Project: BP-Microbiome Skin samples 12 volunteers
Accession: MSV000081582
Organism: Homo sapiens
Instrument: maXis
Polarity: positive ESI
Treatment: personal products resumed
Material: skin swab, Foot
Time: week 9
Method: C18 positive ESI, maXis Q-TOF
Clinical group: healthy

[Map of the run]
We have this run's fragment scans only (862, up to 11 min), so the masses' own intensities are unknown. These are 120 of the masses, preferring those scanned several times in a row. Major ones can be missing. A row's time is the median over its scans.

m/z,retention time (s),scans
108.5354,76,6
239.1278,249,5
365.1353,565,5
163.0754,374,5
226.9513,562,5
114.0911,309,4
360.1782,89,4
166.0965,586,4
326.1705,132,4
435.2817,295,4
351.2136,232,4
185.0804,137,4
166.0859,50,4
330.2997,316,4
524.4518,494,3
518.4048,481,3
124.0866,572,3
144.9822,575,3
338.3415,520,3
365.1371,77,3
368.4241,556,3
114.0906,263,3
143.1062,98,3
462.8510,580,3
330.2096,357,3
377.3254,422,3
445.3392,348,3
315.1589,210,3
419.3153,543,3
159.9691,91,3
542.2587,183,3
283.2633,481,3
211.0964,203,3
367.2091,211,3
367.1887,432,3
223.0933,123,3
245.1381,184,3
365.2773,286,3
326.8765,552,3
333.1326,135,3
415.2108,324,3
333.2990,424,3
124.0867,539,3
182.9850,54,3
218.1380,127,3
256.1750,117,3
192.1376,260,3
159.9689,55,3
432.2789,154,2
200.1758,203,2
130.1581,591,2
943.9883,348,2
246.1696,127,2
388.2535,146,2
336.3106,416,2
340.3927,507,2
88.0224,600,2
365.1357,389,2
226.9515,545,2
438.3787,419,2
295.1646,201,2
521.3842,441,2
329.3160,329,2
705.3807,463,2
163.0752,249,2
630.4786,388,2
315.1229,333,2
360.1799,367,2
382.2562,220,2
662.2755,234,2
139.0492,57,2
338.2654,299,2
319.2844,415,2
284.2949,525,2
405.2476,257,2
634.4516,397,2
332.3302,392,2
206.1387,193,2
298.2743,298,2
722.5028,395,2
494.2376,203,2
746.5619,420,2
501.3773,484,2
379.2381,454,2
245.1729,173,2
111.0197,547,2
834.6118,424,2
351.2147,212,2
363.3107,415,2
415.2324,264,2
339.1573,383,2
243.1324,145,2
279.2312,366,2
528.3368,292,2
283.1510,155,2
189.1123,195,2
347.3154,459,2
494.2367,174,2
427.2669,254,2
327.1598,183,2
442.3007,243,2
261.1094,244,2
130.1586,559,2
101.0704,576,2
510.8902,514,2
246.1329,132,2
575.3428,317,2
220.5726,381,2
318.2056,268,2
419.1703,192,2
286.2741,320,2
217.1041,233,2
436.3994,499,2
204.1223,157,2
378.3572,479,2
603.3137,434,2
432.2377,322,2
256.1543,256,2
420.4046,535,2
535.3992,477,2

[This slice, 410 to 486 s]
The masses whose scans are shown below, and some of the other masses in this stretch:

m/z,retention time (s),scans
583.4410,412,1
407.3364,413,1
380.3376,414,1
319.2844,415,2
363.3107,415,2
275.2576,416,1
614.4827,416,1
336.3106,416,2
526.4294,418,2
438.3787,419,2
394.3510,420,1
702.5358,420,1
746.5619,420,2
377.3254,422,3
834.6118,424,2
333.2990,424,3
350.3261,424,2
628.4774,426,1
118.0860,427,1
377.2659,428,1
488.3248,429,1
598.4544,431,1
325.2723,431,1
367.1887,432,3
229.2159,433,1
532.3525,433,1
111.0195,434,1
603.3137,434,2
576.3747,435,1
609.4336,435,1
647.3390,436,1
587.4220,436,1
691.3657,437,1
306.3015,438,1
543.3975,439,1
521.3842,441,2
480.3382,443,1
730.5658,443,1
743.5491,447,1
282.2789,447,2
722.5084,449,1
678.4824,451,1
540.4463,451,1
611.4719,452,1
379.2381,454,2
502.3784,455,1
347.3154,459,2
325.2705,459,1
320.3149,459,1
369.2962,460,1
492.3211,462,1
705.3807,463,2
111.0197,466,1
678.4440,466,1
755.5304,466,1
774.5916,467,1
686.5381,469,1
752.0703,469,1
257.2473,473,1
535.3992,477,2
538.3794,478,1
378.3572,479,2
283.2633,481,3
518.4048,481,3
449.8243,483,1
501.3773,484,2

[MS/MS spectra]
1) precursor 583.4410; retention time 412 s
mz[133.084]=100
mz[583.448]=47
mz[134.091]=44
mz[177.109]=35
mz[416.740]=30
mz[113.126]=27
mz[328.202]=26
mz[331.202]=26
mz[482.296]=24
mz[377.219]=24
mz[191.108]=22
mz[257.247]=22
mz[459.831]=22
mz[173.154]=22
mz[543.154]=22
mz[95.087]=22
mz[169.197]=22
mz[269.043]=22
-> Composition C30H63O10+; not identified further. A better scan would help confirm this. Some main peaks are unassigned, so the spectrum may be mixed.

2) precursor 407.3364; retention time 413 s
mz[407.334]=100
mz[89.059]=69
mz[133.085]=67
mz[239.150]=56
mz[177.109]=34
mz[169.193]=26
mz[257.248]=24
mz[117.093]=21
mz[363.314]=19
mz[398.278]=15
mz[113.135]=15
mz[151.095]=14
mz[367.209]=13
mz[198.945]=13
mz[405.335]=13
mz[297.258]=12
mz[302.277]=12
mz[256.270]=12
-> [M+H]+ of C22H46O6; a weak lead is Laureth-5, CCCCCCCCCCCCOCCOCCOCCOCCOCCO or something close to it.

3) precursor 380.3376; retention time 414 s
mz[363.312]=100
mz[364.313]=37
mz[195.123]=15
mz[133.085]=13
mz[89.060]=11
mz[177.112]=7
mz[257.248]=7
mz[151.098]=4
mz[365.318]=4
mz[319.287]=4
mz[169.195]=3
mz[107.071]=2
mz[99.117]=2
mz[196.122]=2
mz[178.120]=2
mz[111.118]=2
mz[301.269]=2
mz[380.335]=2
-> [M+NH4]+ of C20H42O5; probably 3,6,9,12-Tetraoxatetracosan-1-ol, CCCCCCCCCCCCOCCOCCOCCOCCO or a near isomer. Class: Organooxygen compounds.
Peak assignments:
  380.335 C20H46NO5+ precursor
  363.312 C20H43O5+ (loss of NH3)
  319.287 C18H39O4+ (loss of C2H7NO)
  195.123 C8H19O5+

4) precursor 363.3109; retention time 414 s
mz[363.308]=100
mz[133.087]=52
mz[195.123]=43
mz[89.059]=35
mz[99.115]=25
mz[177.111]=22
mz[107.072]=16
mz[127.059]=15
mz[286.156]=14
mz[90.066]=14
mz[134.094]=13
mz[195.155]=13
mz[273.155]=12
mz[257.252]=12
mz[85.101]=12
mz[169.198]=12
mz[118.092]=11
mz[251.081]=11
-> Comes out with scan 3, and the two masses fit one molecule, C20H42O5, as [M+NH4]+ there and [M+H]+ here. So this ion is probably C20H43O5+.

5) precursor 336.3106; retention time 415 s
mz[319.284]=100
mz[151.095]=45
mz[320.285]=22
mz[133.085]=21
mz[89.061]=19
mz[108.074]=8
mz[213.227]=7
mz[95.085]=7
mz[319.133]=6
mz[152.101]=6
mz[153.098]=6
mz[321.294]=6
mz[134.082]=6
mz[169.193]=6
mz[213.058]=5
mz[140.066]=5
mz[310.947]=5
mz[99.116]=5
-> [M+NH4]+ of C18H38O4; a weak lead is Triethylene Glycol Monododecyl Ether, CCCCCCCCCCCCOCCOCCOCCO or something close to it. A better scan would help confirm this.
Peak assignments:
  319.284 C18H39O4+ (loss of NH3)
  151.095 C6H15O4+
  99.116 C7H15+
  95.085 C7H11+

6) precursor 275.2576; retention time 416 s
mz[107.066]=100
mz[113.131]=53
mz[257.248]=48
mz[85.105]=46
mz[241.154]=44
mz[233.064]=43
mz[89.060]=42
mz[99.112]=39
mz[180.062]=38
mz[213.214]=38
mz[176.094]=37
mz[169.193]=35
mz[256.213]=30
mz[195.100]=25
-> Ion formula probably C16H35O3+. Some main peaks are unassigned, so the spectrum may be mixed.

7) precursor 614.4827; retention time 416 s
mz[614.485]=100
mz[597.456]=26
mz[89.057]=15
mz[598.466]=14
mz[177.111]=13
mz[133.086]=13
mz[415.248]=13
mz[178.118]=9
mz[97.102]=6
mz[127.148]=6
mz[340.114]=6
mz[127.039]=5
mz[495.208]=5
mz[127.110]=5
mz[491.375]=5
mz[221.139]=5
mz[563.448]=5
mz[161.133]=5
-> Ion formula probably C31H68NO10+.

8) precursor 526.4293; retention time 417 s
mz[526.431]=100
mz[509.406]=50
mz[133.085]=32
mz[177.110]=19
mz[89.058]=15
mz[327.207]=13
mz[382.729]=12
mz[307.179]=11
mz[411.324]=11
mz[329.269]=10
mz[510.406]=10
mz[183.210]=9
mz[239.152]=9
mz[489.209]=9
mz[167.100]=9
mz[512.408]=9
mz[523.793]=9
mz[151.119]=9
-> Ion formula probably C27H60NO8+. A better scan would help confirm this.

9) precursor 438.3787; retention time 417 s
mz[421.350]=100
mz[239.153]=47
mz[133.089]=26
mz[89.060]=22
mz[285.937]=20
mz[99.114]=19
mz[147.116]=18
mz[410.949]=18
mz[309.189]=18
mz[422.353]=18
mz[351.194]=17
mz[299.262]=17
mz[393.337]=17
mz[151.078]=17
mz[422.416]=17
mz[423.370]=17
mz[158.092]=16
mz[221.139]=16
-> Composition C23H52NO6+; not identified further. A better scan would help confirm this. Some main peaks are unassigned, so the spectrum may be mixed.

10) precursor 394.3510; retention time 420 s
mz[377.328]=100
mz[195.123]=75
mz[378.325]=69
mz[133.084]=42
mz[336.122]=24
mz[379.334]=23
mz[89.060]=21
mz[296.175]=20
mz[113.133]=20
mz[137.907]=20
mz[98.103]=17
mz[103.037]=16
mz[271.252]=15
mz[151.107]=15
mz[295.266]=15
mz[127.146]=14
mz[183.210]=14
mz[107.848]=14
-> Composition C21H48NO5+; not identified further. A better scan would help confirm this.

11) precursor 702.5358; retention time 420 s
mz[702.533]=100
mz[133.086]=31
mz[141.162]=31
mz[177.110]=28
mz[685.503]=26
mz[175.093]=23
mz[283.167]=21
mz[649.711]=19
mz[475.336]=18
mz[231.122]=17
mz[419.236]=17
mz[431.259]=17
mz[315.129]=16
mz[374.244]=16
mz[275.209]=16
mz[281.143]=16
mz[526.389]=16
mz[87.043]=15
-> Ion formula probably C35H76NO12+. A better scan would help confirm this.

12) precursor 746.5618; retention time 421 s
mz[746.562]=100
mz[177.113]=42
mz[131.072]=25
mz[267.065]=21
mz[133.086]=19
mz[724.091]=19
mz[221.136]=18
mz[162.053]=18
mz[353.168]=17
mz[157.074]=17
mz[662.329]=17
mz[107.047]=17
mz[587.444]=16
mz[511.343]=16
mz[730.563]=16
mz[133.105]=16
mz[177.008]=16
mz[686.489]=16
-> Composition C37H80NO13+; not identified further. A better scan would help confirm this.

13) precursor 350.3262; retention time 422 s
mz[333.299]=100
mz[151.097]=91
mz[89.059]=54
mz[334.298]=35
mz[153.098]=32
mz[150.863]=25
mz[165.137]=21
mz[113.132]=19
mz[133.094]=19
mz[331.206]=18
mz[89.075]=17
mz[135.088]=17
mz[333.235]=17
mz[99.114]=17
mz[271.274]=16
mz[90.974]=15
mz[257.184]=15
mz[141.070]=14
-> Ion formula probably C19H44NO4+.

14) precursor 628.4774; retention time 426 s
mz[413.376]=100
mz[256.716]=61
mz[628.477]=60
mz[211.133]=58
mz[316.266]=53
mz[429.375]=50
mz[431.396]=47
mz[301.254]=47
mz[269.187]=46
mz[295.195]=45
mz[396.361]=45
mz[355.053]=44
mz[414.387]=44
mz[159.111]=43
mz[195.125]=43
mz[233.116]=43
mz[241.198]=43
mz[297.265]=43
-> Ion formula probably C35H66NO8+. A better scan would help confirm this.

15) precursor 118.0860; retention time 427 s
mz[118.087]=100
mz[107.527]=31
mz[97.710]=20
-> Ion formula probably C5H12NO2+. A better scan would help confirm this.

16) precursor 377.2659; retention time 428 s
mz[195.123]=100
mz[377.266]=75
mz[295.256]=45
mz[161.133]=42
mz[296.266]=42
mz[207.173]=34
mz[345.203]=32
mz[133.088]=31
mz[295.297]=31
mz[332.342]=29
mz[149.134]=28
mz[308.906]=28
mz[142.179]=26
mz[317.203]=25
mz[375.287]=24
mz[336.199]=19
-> Ion formula probably C21H38NaO4+. Another ion of the same compound would help confirm this. Some main peaks are unassigned, so the spectrum may be mixed.

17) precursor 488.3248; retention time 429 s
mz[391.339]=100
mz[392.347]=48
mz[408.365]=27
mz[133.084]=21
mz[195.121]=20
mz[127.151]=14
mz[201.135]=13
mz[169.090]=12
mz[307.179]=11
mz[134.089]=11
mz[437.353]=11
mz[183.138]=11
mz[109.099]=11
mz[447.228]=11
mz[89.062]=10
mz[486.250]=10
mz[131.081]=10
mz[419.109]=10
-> Composition C22H50NO8S+; not identified further. A better scan would help confirm this.

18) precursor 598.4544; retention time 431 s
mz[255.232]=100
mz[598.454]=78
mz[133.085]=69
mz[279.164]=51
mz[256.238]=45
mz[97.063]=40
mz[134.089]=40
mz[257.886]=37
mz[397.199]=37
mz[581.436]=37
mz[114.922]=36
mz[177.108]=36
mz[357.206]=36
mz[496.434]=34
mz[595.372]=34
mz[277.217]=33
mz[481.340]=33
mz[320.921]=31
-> Composition C30H64NO10+; not identified further. A better scan would help confirm this.

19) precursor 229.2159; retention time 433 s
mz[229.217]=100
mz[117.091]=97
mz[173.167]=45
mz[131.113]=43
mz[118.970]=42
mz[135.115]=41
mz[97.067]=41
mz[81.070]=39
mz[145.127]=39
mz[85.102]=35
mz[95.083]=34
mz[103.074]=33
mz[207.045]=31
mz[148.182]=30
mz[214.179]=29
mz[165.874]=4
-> Ion C14H29O2+, likely [M+H]+ of C14H28O2; structure open.

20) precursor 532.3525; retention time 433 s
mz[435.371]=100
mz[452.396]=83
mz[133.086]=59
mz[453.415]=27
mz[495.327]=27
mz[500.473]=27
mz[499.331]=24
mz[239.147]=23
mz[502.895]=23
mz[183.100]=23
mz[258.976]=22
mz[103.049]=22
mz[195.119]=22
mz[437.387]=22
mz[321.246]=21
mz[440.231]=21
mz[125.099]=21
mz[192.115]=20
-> Ion formula probably C24H54NO9S+. A better scan would help confirm this.

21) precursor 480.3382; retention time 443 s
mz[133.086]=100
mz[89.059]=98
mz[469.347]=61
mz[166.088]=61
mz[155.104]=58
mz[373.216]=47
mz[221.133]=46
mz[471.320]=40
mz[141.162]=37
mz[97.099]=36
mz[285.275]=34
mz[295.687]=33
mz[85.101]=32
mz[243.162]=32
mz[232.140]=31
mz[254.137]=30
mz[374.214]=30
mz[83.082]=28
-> Low-mass fragments fit 89.059 C4H9O2+, 85.101 C6H13+. Commonly read as 89.059 (polyethylene glycol unit), though other structures fit.

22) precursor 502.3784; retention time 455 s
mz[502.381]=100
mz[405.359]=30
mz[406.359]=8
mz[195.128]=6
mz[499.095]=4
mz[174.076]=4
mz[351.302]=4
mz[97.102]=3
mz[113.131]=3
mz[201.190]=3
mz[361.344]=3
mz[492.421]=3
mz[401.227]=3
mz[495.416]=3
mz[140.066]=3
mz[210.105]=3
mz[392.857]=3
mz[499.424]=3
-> Low-mass fragments fit 97.102 C7H13+.

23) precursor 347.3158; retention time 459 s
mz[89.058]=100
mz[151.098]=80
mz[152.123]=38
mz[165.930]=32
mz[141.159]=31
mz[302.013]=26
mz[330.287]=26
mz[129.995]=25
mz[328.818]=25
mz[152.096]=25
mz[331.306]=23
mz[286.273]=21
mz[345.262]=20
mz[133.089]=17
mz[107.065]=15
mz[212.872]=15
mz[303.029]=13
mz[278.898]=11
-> Ion formula probably C20H43O4+. Some main peaks are unassigned, so the spectrum may be mixed.

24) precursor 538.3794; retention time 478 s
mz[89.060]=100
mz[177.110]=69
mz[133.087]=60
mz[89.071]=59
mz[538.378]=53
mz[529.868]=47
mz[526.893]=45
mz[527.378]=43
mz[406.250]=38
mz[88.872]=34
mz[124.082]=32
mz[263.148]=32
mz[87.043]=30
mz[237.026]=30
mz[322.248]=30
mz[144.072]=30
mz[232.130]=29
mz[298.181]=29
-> Low-mass fragments fit 89.071 C3H9N2O+, 89.060 C4H9O2+, 87.043 C4H7O2+. Commonly read as 89.060 (polyethylene glycol unit), though other structures fit.

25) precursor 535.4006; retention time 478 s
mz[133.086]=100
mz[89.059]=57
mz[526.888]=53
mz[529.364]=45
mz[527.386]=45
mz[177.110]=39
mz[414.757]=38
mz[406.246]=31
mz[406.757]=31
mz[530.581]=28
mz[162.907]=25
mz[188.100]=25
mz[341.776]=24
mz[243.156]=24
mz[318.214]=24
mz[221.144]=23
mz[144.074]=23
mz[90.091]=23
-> Ion formula probably C32H55O6+. Some main peaks are unassigned, so the spectrum may be mixed.

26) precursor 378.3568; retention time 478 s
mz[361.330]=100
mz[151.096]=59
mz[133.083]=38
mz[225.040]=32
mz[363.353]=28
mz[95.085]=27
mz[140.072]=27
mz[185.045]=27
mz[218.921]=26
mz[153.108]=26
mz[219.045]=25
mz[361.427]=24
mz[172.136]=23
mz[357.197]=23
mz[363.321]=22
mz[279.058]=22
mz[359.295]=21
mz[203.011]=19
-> Ion formula probably C21H48NO4+. A better scan would help confirm this. Some main peaks are unassigned, so the spectrum may be mixed.

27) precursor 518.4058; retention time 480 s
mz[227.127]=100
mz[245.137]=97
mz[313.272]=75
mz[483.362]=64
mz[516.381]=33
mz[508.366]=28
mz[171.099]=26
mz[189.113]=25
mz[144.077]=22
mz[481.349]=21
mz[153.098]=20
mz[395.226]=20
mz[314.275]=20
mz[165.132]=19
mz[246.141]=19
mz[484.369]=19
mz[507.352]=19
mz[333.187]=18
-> Ion formula probably C28H56NO7+.

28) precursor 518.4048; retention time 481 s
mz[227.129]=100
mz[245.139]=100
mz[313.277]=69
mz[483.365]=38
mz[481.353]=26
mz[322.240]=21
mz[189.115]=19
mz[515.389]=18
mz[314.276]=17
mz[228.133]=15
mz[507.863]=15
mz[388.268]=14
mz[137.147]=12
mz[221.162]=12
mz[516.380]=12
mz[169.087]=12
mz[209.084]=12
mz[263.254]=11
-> Ion formula probably C28H56NO7+.
Peak assignments:
  483.365 C28H51O6+ (loss of H2O + NH3)
  388.268 C20H38NO6+
  245.139 C12H21O5+
  227.129 C12H19O4+
  169.087 C9H13O3+

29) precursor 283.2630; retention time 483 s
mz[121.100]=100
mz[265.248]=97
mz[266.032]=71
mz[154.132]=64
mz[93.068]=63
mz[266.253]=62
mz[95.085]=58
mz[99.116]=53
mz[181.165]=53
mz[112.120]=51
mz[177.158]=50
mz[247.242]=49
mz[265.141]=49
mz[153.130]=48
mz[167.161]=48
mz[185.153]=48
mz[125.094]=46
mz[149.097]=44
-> Losses from the precursor: 2 H2O to 247.242. Low-mass fragments fit 99.116 C7H15+.

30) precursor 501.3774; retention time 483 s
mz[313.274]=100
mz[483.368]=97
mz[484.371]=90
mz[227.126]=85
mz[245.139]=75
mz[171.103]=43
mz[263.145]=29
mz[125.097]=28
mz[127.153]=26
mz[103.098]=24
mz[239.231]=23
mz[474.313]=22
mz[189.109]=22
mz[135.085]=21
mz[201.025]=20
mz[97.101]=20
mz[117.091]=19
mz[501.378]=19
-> Ion formula probably C28H53O7+.
Peak assignments:
  483.368 C28H51O6+ (loss of H2O)
  313.274 C19H37O3+
  245.139 C12H21O5+
  227.126 C12H19O4+
  125.097 C8H13O+
  117.091 C6H13O2+
  97.101 C7H13+

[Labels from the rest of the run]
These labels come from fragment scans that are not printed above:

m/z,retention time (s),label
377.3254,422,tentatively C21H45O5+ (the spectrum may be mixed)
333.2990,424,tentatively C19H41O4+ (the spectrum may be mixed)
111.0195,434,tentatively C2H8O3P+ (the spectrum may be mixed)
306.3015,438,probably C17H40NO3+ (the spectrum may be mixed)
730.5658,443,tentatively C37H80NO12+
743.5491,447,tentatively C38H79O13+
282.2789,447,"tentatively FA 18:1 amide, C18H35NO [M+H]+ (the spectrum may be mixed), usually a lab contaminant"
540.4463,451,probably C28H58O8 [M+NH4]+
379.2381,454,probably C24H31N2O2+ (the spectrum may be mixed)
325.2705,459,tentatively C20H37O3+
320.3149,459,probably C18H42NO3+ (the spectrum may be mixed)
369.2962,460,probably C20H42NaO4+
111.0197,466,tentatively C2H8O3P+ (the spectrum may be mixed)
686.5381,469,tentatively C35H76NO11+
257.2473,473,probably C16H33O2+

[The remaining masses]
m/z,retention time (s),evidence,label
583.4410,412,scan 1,probably C30H63O10+ (the spectrum may be mixed)
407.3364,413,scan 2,"tentatively Laureth-5 or an isomer, C22H46O6 [M+H]+, usually a lab contaminant"
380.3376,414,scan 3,"likely 3,6,9,12-Tetraoxatetracosan-1-ol or an isomer, C20H42O5 [M+NH4]+, usually a lab contaminant"
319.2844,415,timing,"probably [M+H]+ of the molecule that gives 336.3106 (tentatively Triethylene Glycol Monododecyl Ether or an isomer), usually a lab contaminant"
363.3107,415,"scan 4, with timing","probably [M+H]+ of the molecule that gives 380.3376 (likely 3,6,9,12-Tetraoxatetracosan-1-ol or an isomer), usually a lab contaminant"
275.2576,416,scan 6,tentatively C16H35O3+ (the spectrum may be mixed)
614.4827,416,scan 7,tentatively C31H68NO10+
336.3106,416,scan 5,"tentatively Triethylene Glycol Monododecyl Ether or an isomer, C18H38O4 [M+NH4]+, usually a lab contaminant"
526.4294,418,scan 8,tentatively C27H60NO8+
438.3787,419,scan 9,probably C23H52NO6+ (the spectrum may be mixed)
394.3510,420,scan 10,probably C21H48NO5+
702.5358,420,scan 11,tentatively C35H76NO12+
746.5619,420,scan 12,probably C37H80NO13+
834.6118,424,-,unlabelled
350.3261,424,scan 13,tentatively C19H44NO4+
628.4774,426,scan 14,tentatively C35H66NO8+
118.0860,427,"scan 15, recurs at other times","tentatively C5H12NO2+ (perhaps background, or a peak's tail)"
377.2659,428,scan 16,tentatively C21H38NaO4+ (the spectrum may be mixed)
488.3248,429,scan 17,probably C22H50NO8S+
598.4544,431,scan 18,probably C30H64NO10+
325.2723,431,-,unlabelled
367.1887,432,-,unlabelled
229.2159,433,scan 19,probably C14H28O2 [M+H]+
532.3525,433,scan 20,tentatively C24H54NO9S+
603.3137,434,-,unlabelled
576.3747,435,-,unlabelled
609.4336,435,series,"probably an ethoxylated polymer, one of a series with steps of C2H4O"
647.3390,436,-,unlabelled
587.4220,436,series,"probably an ethoxylated polymer, one of a series with steps of C2H4O"
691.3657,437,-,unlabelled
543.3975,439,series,"probably an ethoxylated polymer, one of a series with steps of C2H4O"
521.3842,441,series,"probably an ethoxylated polymer, one of a series with steps of C2H4O"
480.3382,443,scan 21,unlabelled
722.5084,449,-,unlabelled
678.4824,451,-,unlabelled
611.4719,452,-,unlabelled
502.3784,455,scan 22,unlabelled
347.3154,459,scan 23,tentatively C20H43O4+ (the spectrum may be mixed)
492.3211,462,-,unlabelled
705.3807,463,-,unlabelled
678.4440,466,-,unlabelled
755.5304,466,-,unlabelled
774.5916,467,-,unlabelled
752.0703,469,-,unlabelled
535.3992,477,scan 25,tentatively C32H55O6+ (the spectrum may be mixed)
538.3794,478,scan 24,unlabelled
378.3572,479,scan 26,tentatively C21H48NO4+ (the spectrum may be mixed)
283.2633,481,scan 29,unlabelled
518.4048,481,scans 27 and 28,tentatively C28H56NO7+
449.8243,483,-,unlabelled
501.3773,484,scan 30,tentatively C28H53O7+

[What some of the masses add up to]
- At 414 s, 2 masses probably come from one molecule, likely 3,6,9,12-Tetraoxatetracosan-1-ol or an isomer (C20H42O5), usually a lab contaminant: 380.3376 [M+NH4]+ and 363.3107 [M+H]+.
- At 416 s, 2 masses probably come from one molecule, tentatively Triethylene Glycol Monododecyl Ether or an isomer (C18H38O4), usually a lab contaminant: 336.3106 [M+NH4]+ and 319.2844 [M+H]+.